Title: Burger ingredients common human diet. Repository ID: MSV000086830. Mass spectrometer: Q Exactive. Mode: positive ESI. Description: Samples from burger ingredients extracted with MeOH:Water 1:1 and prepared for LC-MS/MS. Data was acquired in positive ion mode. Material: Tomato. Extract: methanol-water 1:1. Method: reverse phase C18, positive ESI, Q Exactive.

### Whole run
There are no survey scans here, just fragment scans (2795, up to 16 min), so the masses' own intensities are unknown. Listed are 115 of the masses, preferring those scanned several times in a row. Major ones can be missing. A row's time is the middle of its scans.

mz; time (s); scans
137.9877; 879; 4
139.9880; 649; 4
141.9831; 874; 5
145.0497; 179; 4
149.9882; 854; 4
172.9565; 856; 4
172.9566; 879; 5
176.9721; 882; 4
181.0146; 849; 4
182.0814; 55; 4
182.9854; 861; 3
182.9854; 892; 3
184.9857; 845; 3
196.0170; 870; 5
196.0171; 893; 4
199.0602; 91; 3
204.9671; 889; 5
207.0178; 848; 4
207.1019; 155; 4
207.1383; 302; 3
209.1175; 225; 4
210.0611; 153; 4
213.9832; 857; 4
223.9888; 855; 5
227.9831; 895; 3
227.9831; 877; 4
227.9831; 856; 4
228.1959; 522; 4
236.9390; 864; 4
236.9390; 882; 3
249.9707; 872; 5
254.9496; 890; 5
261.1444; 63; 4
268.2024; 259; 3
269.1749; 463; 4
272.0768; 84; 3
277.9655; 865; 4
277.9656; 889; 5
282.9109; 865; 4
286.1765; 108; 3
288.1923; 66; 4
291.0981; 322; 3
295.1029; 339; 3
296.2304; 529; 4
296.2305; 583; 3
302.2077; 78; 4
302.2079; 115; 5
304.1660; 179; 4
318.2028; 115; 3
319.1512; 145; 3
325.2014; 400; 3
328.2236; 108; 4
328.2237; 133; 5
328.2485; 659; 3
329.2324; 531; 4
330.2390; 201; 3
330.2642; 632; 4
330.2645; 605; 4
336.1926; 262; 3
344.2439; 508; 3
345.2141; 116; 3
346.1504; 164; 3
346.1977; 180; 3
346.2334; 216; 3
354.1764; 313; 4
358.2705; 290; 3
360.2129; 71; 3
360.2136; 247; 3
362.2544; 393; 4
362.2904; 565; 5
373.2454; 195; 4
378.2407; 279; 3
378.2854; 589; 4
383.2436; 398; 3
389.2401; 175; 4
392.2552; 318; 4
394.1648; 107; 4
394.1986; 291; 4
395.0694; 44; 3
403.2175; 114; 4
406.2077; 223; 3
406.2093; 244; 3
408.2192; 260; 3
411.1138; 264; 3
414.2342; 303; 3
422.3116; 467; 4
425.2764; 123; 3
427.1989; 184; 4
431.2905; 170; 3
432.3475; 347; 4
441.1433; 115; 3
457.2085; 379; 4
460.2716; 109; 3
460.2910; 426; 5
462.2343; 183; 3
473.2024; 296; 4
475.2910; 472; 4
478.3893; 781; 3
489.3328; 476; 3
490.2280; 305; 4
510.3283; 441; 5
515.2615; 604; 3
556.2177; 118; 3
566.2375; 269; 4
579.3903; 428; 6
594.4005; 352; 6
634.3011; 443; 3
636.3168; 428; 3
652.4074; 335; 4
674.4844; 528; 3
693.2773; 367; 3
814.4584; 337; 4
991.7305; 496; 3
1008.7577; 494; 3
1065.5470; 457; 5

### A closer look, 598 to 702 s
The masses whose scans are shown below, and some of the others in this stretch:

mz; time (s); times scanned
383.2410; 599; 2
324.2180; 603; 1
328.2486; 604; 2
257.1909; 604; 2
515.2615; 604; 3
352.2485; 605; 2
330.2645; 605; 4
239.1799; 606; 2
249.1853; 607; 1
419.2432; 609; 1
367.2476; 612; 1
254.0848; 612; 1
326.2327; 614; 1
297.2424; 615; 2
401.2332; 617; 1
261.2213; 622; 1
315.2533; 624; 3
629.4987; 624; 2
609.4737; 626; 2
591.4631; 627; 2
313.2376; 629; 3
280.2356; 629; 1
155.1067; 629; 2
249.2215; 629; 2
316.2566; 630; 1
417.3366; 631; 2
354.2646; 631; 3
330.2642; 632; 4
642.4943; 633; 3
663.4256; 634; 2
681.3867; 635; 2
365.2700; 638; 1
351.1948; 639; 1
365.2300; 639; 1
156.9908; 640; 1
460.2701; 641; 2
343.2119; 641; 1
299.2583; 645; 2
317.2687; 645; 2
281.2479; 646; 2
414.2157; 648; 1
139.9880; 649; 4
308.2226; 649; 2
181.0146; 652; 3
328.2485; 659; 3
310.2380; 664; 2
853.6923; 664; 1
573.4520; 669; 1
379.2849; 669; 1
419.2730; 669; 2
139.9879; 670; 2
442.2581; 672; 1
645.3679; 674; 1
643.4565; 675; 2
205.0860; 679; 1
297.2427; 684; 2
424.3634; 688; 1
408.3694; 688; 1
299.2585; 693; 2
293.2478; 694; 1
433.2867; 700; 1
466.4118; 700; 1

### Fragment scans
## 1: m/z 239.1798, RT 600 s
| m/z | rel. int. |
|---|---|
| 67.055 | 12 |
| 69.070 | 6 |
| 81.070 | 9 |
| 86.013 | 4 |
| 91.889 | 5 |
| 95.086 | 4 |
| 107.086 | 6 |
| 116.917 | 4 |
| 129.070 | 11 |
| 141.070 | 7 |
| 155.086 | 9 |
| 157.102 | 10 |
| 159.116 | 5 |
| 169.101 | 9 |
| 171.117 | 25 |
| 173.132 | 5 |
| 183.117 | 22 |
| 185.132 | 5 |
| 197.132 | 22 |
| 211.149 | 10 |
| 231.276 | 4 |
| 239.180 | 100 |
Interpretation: The ion is C18H23+.
Peaks:
m/z 67.055 C5H7+
m/z 69.070 C5H9+
m/z 81.070 C6H9+
m/z 95.086 C7H11+
m/z 107.086 C8H11+
m/z 129.070 C10H9+
m/z 141.070 C11H9+ (loss of C7H14)
m/z 155.086 C12H11+ (loss of C6H12)
m/z 157.102 C12H13+ (loss of C6H10)
m/z 159.116 C12H15+ (loss of C6H8)
m/z 169.101 C13H13+ (loss of C5H10)
m/z 171.117 C13H15+ (loss of C5H8)
m/z 173.132 C13H17+ (loss of C5H6)
m/z 183.117 C14H15+ (loss of C4H8)
m/z 185.132 C14H17+ (loss of C4H6)
m/z 197.132 C15H17+ (loss of C3H6)
m/z 211.149 C16H19+ (loss of C2H4)
m/z 239.180 C18H23+ precursor

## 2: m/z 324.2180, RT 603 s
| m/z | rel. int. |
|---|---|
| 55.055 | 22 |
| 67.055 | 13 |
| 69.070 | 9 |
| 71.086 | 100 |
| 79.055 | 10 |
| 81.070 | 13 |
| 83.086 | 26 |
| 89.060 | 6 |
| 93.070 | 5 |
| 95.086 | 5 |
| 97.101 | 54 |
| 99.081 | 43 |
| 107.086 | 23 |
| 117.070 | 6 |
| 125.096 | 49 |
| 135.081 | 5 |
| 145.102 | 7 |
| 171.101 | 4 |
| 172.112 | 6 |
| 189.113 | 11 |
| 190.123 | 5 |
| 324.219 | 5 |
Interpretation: Tentative composition C18H30NO4+.
Peaks:
m/z 55.055 C4H7+
m/z 67.055 C5H7+
m/z 69.070 C5H9+
m/z 71.086 C5H11+
m/z 79.055 C6H7+
m/z 81.070 C6H9+
m/z 83.086 C6H11+
m/z 93.070 C7H9+
m/z 95.086 C7H11+
m/z 97.101 C7H13+
m/z 99.081 C6H11O+
m/z 107.086 C8H11+
m/z 117.070 C9H9+
m/z 125.096 C8H13O+
m/z 135.081 C9H11O+
m/z 145.102 C11H13+
m/z 171.101 C9H15O3+
m/z 172.112 C12H14N+
m/z 189.113 C9H17O4+
m/z 190.123 C12H16NO+
m/z 324.219 C18H30NO4+ precursor

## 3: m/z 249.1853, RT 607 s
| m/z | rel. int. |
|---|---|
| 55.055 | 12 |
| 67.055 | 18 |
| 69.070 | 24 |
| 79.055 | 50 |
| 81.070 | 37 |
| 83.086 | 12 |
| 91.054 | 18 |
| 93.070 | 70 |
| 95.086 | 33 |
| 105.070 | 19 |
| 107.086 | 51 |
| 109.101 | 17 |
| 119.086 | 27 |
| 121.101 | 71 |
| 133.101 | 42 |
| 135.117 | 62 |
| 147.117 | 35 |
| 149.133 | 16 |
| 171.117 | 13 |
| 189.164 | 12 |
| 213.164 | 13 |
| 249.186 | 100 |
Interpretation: Level 3: related to FA 18:4, with -C2H4 (-28.0313 Da). Ion C16H25O2+, neutral C16H24O2. Most simply C2H4 fewer (chain two carbons shorter), position undetermined.
Peaks:
m/z 55.055 C4H7+
m/z 67.055 C5H7+
m/z 69.070 C5H9+
m/z 79.055 C6H7+
m/z 81.070 C6H9+
m/z 83.086 C6H11+
m/z 91.054 C7H7+
m/z 93.070 C7H9+
m/z 95.086 C7H11+
m/z 105.070 C8H9+
m/z 107.086 C8H11+
m/z 109.101 C8H13+
m/z 119.086 C9H11+
m/z 121.101 C9H13+
m/z 133.101 C10H13+
m/z 135.117 C10H15+
m/z 147.117 C11H15+
m/z 149.133 C11H17+
m/z 171.117 C13H15+
m/z 249.186 C16H25O2+ precursor

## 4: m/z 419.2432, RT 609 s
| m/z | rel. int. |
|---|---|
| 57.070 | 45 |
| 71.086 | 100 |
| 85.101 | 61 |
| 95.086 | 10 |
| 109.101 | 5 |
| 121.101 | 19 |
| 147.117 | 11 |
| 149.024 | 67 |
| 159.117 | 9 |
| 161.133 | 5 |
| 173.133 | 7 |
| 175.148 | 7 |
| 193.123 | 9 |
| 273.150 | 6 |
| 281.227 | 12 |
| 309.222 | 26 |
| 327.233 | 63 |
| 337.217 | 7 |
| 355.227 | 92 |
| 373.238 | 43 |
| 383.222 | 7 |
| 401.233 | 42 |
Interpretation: The ion is C24H35O6+.
Peaks:
m/z 57.070 C4H9+
m/z 71.086 C5H11+
m/z 85.101 C6H13+
m/z 95.086 C7H11+
m/z 109.101 C8H13+
m/z 121.101 C9H13+
m/z 147.117 C11H15+
m/z 149.024 C8H5O3+
m/z 159.117 C12H15+
m/z 161.133 C12H17+
m/z 173.133 C13H17+
m/z 175.148 C13H19+
m/z 193.123 C12H17O2+
m/z 273.150 C17H21O3+
m/z 281.227 C21H29+
m/z 309.222 C22H29O+
m/z 327.233 C22H31O2+ (loss of C2H4O4)
m/z 337.217 C23H29O2+
m/z 355.227 C23H31O3+ (loss of CH2O2 + H2O)
m/z 373.238 C23H33O4+ (loss of CH2O2)
m/z 383.222 C24H31O4+ (loss of 2 H2O)
m/z 401.233 C24H33O5+ (loss of H2O)

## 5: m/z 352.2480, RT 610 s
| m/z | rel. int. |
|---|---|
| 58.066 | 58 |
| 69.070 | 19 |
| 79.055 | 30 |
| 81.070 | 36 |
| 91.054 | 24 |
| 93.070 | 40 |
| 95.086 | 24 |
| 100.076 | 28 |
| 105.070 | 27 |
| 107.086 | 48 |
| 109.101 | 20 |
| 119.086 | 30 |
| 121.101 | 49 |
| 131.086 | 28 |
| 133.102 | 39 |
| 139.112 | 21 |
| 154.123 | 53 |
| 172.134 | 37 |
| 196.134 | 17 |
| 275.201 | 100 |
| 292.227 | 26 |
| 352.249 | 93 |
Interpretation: Tentative composition C20H34NO4+. This ion alone may not settle the call.
Peaks:
m/z 58.066 C3H8N+
m/z 69.070 C5H9+
m/z 79.055 C6H7+
m/z 81.070 C6H9+
m/z 91.054 C7H7+
m/z 93.070 C7H9+
m/z 95.086 C7H11+
m/z 100.076 C5H10NO+
m/z 105.070 C8H9+
m/z 107.086 C8H11+
m/z 109.101 C8H13+
m/z 119.086 C9H11+
m/z 121.101 C9H13+
m/z 131.086 C10H11+
m/z 133.102 C10H13+
m/z 139.112 C9H15O+
m/z 154.123 C9H16NO+
m/z 172.134 C9H18NO2+
m/z 196.134 C11H18NO2+
m/z 275.201 C18H27O2+ (loss of C2H7NO2)
m/z 292.227 C18H30NO2+ (loss of C2H4O2)
m/z 352.249 C20H34NO4+ precursor

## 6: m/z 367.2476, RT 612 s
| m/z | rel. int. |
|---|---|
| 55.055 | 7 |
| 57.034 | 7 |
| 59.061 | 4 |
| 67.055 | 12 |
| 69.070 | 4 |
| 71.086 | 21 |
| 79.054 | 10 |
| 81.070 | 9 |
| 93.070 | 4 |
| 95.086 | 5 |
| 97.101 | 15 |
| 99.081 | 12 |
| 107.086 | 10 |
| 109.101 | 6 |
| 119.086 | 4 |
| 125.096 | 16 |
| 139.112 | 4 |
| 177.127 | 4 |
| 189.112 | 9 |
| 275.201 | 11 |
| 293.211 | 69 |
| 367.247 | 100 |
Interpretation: The ion is C21H35O5+.
Peaks:
m/z 55.055 C4H7+
m/z 57.034 C3H5O+
m/z 67.055 C5H7+
m/z 69.070 C5H9+
m/z 71.086 C5H11+
m/z 79.054 C6H7+
m/z 81.070 C6H9+
m/z 93.070 C7H9+
m/z 95.086 C7H11+
m/z 97.101 C7H13+
m/z 99.081 C6H11O+
m/z 107.086 C8H11+
m/z 109.101 C8H13+
m/z 119.086 C9H11+
m/z 125.096 C8H13O+
m/z 139.112 C9H15O+
m/z 177.127 C12H17O+
m/z 189.112 C9H17O4+
m/z 275.201 C18H27O2+ (loss of C3H8O3)
m/z 293.211 C18H29O3+ (loss of C3H6O2)
m/z 367.247 C21H35O5+ precursor

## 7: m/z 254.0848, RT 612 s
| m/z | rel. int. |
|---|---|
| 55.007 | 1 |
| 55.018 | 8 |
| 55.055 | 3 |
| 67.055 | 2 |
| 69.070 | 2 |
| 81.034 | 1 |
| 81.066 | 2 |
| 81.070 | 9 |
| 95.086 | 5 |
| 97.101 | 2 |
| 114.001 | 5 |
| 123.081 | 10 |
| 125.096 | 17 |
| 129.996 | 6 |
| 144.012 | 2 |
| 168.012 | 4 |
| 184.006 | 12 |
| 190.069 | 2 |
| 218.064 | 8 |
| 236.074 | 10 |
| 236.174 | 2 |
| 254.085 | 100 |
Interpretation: Likely formula C12H15NO3S ([M+H]+, ion C12H16NO3S+).
Peaks:
m/z 55.018 C3H3O+
m/z 55.055 C4H7+
m/z 67.055 C5H7+
m/z 69.070 C5H9+
m/z 81.034 C5H5O+
m/z 81.070 C6H9+
m/z 95.086 C7H11+
m/z 97.101 C7H13+
m/z 114.001 C4H4NOS+
m/z 123.081 C8H11O+
m/z 125.096 C8H13O+
m/z 129.996 C4H4NO2S+
m/z 144.012 C5H6NO2S+
m/z 168.012 C7H6NO2S+ (loss of C5H10O)
m/z 184.006 C7H6NO3S+ (loss of C5H10)
m/z 190.069 C11H12NS+ (loss of CH2O2 + H2O)
m/z 218.064 C12H12NOS+ (loss of 2 H2O)
m/z 236.074 C12H14NO2S+ (loss of H2O)
m/z 254.085 C12H16NO3S+ precursor

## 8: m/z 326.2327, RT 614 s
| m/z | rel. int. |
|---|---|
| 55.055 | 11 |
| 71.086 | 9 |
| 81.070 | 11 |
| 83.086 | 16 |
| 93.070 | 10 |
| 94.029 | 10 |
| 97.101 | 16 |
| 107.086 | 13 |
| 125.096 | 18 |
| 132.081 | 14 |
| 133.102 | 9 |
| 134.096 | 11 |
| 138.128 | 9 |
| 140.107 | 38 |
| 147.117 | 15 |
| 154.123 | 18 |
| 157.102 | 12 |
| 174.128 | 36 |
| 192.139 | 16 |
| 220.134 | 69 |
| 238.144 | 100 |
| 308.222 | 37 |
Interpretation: Likely formula C18H31NO4 ([M+H]+, ion C18H32NO4+).
Peaks:
m/z 55.055 C4H7+
m/z 71.086 C5H11+
m/z 81.070 C6H9+
m/z 83.086 C6H11+
m/z 93.070 C7H9+
m/z 94.029 C5H4NO+
m/z 97.101 C7H13+
m/z 107.086 C8H11+
m/z 125.096 C8H13O+
m/z 132.081 C9H10N+
m/z 133.102 C10H13+
m/z 134.096 C9H12N+
m/z 138.128 C9H16N+
m/z 140.107 C8H14NO+
m/z 147.117 C11H15+
m/z 154.123 C9H16NO+
m/z 157.102 C12H13+
m/z 174.128 C12H16N+
m/z 192.139 C12H18NO+
m/z 238.144 C13H20NO3+ (loss of C5H12O)
m/z 308.222 C18H30NO3+ (loss of H2O)

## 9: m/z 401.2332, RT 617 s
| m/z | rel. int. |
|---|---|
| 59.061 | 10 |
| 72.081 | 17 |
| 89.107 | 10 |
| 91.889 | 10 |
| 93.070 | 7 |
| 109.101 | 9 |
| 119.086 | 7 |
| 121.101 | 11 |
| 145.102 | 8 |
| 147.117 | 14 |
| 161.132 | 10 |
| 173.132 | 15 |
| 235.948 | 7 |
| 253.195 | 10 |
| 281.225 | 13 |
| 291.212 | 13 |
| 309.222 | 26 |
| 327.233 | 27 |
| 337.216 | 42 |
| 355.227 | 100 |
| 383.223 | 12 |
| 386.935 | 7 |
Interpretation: Mass differences fit H2O to 383.223, CH2O2 to 355.227, C2H2O3 to 327.233. By mass alone: 173.132 C13H17+, 147.117 C11H15+, 145.102 C11H13+, 121.101 C9H13+, 109.101 C8H13+, 93.070 C7H9+, 89.107 C4H13N2+, 72.081 C4H10N+, 59.061 C2H7N2+. Formula: undetermined. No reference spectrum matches.

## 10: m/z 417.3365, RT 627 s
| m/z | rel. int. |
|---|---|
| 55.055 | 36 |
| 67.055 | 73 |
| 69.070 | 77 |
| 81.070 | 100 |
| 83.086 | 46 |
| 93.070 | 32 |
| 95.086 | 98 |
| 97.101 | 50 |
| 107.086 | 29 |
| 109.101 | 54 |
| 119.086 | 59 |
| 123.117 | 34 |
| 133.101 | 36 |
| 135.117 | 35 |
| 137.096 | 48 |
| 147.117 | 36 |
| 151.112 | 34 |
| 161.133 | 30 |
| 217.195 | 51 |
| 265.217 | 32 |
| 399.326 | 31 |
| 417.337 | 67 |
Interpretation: The ion is C27H45O3+.
Peaks:
m/z 55.055 C4H7+
m/z 67.055 C5H7+
m/z 69.070 C5H9+
m/z 81.070 C6H9+
m/z 83.086 C6H11+
m/z 93.070 C7H9+
m/z 95.086 C7H11+
m/z 97.101 C7H13+
m/z 107.086 C8H11+
m/z 109.101 C8H13+
m/z 119.086 C9H11+
m/z 123.117 C9H15+
m/z 133.101 C10H13+
m/z 135.117 C10H15+
m/z 137.096 C9H13O+
m/z 147.117 C11H15+
m/z 151.112 C10H15O+
m/z 161.133 C12H17+
m/z 217.195 C16H25+
m/z 265.217 C17H29O2+
m/z 399.326 C27H43O2+ (loss of H2O)
m/z 417.337 C27H45O3+ precursor
Candidates, with the chance of each:
Calcitriol, C=C1C(=CC=C2CCCC3(C)C2CCC3C(C)CCCC(C)(C)O)CC(O)CC1O as [M+H]+ 0.18
3-[(6Z,9Z,12Z)-octadeca-6,9,12-trienoyl]oxynonanoic acid, CCCCCC=CCC=CCC=CCCCCC(=O)OC(CCCCCC)CC(=O)O as [M+H-H2O]+ 0.05
Secalciferol, C=C1CCC(O)CC1=CC=C1CCCC2(C)C1CCC2C(C)CCC(O)C(C)(C)O as [M+H]+ 0.04
CCC=CCC=CCC=CCCCCCC(=O)OC(CCCC)CCCCCC(=O)O as [M+H-H2O]+ 0.03
none of these 0.70

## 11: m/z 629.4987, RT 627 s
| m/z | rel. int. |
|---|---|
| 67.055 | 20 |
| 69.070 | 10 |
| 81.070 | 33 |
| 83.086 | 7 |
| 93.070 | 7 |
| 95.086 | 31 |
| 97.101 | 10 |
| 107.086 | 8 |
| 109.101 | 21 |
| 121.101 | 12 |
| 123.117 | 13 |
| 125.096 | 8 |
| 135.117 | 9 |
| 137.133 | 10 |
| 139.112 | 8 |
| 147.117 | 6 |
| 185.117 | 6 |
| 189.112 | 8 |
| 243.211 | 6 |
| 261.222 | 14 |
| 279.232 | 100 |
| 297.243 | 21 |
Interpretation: The ion is C36H69O8+.
Peaks:
m/z 67.055 C5H7+
m/z 69.070 C5H9+
m/z 81.070 C6H9+
m/z 83.086 C6H11+
m/z 93.070 C7H9+
m/z 95.086 C7H11+
m/z 97.101 C7H13+
m/z 107.086 C8H11+
m/z 109.101 C8H13+
m/z 121.101 C9H13+
m/z 123.117 C9H15+
m/z 125.096 C8H13O+
m/z 135.117 C10H15+
m/z 137.133 C10H17+
m/z 139.112 C9H15O+
m/z 147.117 C11H15+
m/z 185.117 C10H17O3+
m/z 189.112 C9H17O4+
m/z 243.211 C18H27+
m/z 261.222 C18H29O+
m/z 279.232 C18H31O2+
m/z 297.243 C18H33O3+

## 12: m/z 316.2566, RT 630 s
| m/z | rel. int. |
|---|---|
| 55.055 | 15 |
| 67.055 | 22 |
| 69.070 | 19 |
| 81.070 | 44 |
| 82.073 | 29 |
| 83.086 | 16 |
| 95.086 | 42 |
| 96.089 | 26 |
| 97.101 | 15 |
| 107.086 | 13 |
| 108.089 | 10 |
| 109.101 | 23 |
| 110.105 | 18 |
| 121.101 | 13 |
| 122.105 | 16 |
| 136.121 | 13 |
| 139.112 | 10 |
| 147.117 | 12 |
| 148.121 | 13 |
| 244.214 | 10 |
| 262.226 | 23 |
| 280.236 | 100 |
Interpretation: The ion is C18H35O4+. The selected precursor is its M+1 isotope peak.

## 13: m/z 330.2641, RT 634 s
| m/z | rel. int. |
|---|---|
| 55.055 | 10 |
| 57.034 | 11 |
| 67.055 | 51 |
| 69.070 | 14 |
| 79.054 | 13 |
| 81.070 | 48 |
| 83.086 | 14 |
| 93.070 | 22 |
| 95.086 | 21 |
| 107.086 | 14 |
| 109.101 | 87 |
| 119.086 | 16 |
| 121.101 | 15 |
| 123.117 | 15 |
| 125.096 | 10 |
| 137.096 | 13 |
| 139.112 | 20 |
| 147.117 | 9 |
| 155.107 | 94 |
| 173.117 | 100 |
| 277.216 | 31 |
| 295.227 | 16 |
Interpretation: The ion is C18H36NO4+.
Peaks:
m/z 55.055 C4H7+
m/z 57.034 C3H5O+
m/z 67.055 C5H7+
m/z 69.070 C5H9+
m/z 79.054 C6H7+
m/z 81.070 C6H9+
m/z 83.086 C6H11+
m/z 93.070 C7H9+
m/z 95.086 C7H11+
m/z 107.086 C8H11+
m/z 109.101 C8H13+
m/z 119.086 C9H11+
m/z 121.101 C9H13+
m/z 123.117 C9H15+
m/z 125.096 C8H13O+
m/z 137.096 C9H13O+
m/z 139.112 C9H15O+
m/z 147.117 C11H15+
m/z 155.107 C9H15O2+
m/z 173.117 C9H17O3+
m/z 277.216 C18H29O2+ (loss of 2 H2O + NH3)
m/z 295.227 C18H31O3+ (loss of H2O + NH3)

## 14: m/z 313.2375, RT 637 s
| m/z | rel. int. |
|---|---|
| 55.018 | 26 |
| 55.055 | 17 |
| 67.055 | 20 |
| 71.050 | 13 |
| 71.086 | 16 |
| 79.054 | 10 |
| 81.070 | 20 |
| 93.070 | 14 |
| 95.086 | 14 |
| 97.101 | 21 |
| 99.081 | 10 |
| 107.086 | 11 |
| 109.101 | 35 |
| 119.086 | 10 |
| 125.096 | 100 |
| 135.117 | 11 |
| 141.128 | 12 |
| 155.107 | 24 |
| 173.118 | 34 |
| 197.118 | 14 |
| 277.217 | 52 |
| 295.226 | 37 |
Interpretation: The ion is C18H33O4+.
Peaks:
m/z 55.018 C3H3O+
m/z 55.055 C4H7+
m/z 67.055 C5H7+
m/z 71.050 C4H7O+
m/z 71.086 C5H11+
m/z 79.054 C6H7+
m/z 81.070 C6H9+
m/z 93.070 C7H9+
m/z 95.086 C7H11+
m/z 97.101 C7H13+
m/z 99.081 C6H11O+
m/z 107.086 C8H11+
m/z 109.101 C8H13+
m/z 119.086 C9H11+
m/z 125.096 C8H13O+
m/z 135.117 C10H15+
m/z 141.128 C9H17O+
m/z 155.107 C9H15O2+
m/z 173.118 C9H17O3+
m/z 197.118 C11H17O3+
m/z 277.217 C18H29O2+ (loss of 2 H2O)
m/z 295.226 C18H31O3+ (loss of H2O)

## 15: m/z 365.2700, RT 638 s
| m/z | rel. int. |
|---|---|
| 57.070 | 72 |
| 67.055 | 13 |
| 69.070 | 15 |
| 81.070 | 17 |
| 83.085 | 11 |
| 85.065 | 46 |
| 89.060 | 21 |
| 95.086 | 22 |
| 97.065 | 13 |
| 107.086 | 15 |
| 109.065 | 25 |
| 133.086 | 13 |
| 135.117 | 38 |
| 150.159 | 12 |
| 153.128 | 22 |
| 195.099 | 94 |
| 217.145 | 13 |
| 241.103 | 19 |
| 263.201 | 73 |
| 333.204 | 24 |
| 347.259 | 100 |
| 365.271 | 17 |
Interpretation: Likely formula C22H36O4 ([M+H]+, ion C22H37O4+).
Peaks:
m/z 57.070 C4H9+
m/z 67.055 C5H7+
m/z 69.070 C5H9+
m/z 81.070 C6H9+
m/z 83.085 C6H11+
m/z 85.065 C5H9O+
m/z 95.086 C7H11+
m/z 97.065 C6H9O+
m/z 107.086 C8H11+
m/z 109.065 C7H9O+
m/z 135.117 C10H15+
m/z 153.128 C10H17O+
m/z 263.201 C17H27O2+
m/z 347.259 C22H35O3+ (loss of H2O)
m/z 365.271 C22H37O4+ precursor

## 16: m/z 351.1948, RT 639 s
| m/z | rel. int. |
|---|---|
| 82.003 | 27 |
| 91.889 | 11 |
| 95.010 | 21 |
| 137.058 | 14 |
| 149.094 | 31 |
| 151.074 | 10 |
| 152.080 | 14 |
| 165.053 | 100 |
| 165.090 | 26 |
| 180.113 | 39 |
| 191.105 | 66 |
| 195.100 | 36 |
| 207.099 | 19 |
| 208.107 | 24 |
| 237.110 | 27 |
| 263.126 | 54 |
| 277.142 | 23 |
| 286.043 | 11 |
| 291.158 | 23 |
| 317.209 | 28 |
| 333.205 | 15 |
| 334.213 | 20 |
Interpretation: Tentative composition C18H32KO4+. This ion alone may not settle the call. Much of the strong signal is not assigned to this ion.

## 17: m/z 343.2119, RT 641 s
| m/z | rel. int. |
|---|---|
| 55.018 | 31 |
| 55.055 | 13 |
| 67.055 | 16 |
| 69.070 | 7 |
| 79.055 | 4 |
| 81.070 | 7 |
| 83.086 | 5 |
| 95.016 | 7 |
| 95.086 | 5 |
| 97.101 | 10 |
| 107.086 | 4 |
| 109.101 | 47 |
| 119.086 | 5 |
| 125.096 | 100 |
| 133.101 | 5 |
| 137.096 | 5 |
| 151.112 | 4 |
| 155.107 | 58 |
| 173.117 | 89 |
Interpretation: The ion is C18H31O6+. This ion alone may not settle the call.
Peaks:
m/z 55.018 C3H3O+
m/z 55.055 C4H7+
m/z 67.055 C5H7+
m/z 69.070 C5H9+
m/z 79.055 C6H7+
m/z 81.070 C6H9+
m/z 83.086 C6H11+
m/z 95.086 C7H11+
m/z 97.101 C7H13+
m/z 107.086 C8H11+
m/z 109.101 C8H13+
m/z 119.086 C9H11+
m/z 125.096 C8H13O+
m/z 133.101 C10H13+
m/z 137.096 C9H13O+
m/z 155.107 C9H15O2+
m/z 173.117 C9H17O3+

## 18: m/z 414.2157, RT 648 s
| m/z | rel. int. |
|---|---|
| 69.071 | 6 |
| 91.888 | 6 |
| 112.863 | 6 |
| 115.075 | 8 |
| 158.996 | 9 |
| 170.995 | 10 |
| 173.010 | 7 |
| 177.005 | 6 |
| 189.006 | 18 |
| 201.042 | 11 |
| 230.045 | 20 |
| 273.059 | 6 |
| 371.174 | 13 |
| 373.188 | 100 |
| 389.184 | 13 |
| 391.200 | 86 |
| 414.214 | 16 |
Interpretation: By mass alone: 115.075 C6H11O2+, 69.071 C5H9+. Formula: undetermined. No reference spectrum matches.

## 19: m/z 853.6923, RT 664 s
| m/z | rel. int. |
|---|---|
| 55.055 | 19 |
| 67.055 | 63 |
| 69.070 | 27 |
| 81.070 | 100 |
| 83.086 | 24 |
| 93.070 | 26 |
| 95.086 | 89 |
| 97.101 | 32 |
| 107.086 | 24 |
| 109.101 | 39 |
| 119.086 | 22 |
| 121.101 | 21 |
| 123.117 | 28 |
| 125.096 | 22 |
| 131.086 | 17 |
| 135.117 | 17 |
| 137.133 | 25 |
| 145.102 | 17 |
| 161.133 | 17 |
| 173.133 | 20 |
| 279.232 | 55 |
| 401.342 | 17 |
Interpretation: By mass alone: 173.133 C13H17+, 161.133 C12H17+, 145.102 C11H13+, 137.133 C10H17+, 135.117 C10H15+, 131.086 C10H11+, 125.096 C8H13O+, 123.117 C9H15+, 121.101 C9H13+, 119.086 C9H11+, 109.101 C8H13+, 107.086 C8H11+, 97.101 C7H13+, 95.086 C7H11+, 93.070 C7H9+, 83.086 C6H11+, 81.070 C6H9+, 69.070 C5H9+, 67.055 C5H7+, 55.055 C4H7+. Formula: undetermined. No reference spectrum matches.

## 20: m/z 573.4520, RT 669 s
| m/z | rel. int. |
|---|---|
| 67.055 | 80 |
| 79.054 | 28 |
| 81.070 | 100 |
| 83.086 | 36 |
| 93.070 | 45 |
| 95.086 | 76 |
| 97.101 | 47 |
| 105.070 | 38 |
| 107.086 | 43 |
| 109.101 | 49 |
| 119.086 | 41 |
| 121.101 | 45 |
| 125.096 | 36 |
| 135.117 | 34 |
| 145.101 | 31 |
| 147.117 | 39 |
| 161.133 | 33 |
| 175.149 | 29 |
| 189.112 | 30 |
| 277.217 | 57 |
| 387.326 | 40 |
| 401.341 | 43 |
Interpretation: Tentative composition C34H62NaO5+. The call may need more than this one scan.
Peaks:
m/z 67.055 C5H7+
m/z 79.054 C6H7+
m/z 81.070 C6H9+
m/z 83.086 C6H11+
m/z 93.070 C7H9+
m/z 95.086 C7H11+
m/z 97.101 C7H13+
m/z 105.070 C8H9+
m/z 107.086 C8H11+
m/z 109.101 C8H13+
m/z 119.086 C9H11+
m/z 121.101 C9H13+
m/z 125.096 C8H13O+
m/z 135.117 C10H15+
m/z 145.101 C11H13+
m/z 147.117 C11H15+
m/z 161.133 C12H17+
m/z 175.149 C13H19+
m/z 189.112 C9H17O4+
m/z 277.217 C18H29O2+
m/z 387.326 C26H43O2+

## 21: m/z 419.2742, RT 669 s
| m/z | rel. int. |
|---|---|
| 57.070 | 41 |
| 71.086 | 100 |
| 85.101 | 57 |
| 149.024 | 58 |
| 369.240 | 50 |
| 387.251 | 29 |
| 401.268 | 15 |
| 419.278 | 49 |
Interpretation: By mass alone: 85.101 C6H13+, 71.086 C5H11+, 57.070 C4H9+. Formula: undetermined. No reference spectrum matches.

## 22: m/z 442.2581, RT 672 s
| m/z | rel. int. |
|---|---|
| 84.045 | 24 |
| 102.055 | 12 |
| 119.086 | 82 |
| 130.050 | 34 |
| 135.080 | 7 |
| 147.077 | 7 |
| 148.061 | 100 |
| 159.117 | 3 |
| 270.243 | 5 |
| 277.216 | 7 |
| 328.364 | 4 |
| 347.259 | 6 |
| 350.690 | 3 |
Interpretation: By mass alone: 148.061 C5H10NO4+, 147.077 C5H11N2O3+, 135.080 C9H11O+, 130.050 C5H8NO3+, 119.086 C9H11+, 102.055 C4H8NO2+, 84.045 C4H6NO+. Possible markers: 84.045 (glutamate or glutamine fragment). Formula candidates: C26H36NO5+, score 0.39; C19H41NO8P+, score 0.10. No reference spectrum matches.

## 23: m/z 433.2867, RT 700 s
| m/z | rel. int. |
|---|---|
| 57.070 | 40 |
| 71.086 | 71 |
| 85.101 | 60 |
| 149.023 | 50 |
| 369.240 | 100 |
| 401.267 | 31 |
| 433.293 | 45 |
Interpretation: By mass alone: 85.101 C6H13+, 71.086 C5H11+, 57.070 C4H9+. Formula: undetermined. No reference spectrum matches.

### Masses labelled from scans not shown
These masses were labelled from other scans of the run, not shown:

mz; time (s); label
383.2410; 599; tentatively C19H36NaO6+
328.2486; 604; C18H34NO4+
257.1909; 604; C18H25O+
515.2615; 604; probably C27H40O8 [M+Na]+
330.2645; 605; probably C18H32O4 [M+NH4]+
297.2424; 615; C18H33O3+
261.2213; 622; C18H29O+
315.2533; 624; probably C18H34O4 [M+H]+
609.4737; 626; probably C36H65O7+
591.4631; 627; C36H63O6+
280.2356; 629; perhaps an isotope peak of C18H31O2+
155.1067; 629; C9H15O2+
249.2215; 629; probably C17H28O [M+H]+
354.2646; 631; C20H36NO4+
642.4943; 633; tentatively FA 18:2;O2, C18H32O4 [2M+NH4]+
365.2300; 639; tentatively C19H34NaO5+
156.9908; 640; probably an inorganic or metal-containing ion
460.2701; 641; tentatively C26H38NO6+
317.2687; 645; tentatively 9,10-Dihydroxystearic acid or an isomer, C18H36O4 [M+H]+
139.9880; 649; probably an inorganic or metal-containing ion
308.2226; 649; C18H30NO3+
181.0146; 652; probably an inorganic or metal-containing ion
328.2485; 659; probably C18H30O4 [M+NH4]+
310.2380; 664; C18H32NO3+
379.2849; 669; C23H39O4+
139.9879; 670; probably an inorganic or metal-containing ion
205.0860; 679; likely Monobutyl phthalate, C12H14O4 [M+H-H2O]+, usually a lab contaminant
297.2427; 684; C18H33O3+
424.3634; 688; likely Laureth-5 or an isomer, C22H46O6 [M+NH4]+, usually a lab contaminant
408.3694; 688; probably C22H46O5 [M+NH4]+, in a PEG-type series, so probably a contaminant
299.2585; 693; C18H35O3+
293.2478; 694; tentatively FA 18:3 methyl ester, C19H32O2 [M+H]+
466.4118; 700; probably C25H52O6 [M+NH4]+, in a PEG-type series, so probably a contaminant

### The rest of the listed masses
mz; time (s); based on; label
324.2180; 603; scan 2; tentatively C18H30NO4+
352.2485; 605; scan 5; tentatively C20H34NO4+
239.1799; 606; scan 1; C18H23+
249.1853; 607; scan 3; C16H25O2+
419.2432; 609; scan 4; C24H35O6+
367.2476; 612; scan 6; C21H35O5+
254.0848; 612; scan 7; probably C12H15NO3S [M+H]+
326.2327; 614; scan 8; probably C18H31NO4 [M+H]+
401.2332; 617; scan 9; unassigned
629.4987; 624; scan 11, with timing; probably [2M+H]+ of the molecule that gives 315.2533 (C18H34O4)
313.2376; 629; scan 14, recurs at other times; C18H33O4+ (perhaps background, or a peak's tail)
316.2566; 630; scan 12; perhaps an isotope peak of C18H35O4+
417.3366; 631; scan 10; C27H45O3+
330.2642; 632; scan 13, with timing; probably [M+NH4]+ of the molecule that gives 642.4943 (tentatively FA 18:2;O2)
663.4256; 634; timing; probably [2M+K]+ of the molecule that gives 642.4943 (tentatively FA 18:2;O2)
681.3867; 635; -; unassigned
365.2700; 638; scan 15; probably C22H36O4 [M+H]+
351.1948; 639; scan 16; tentatively C18H32KO4+ (the spectrum may be mixed)
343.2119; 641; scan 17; probably C18H31O6+
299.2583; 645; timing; probably [M+H-H2O]+ of the molecule that gives 317.2687 (tentatively 9,10-Dihydroxystearic acid or an isomer)
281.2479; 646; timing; probably [M+H-2H2O]+ of the molecule that gives 317.2687 (tentatively 9,10-Dihydroxystearic acid or an isomer)
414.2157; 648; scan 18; unassigned
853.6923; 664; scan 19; unassigned
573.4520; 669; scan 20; tentatively C34H62NaO5+
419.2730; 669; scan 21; unassigned
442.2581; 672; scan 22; unassigned
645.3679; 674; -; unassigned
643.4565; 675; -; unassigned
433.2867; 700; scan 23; unassigned

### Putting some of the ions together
- At 624 s, 2 masses probably come from one molecule, C18H34O4: 315.2533 [M+H]+ and 629.4987 [2M+H]+.
- At 633 s, 3 masses probably come from one molecule, tentatively FA 18:2;O2 (C18H32O4): 642.4943 [2M+NH4]+, 330.2642 [M+NH4]+ and 663.4256 [2M+K]+.
- At 645 s, 3 masses probably come from one molecule, tentatively 9,10-Dihydroxystearic acid or an isomer (C18H36O4): 317.2687 [M+H]+, 299.2583 [M+H-H2O]+ and 281.2479 [M+H-2H2O]+.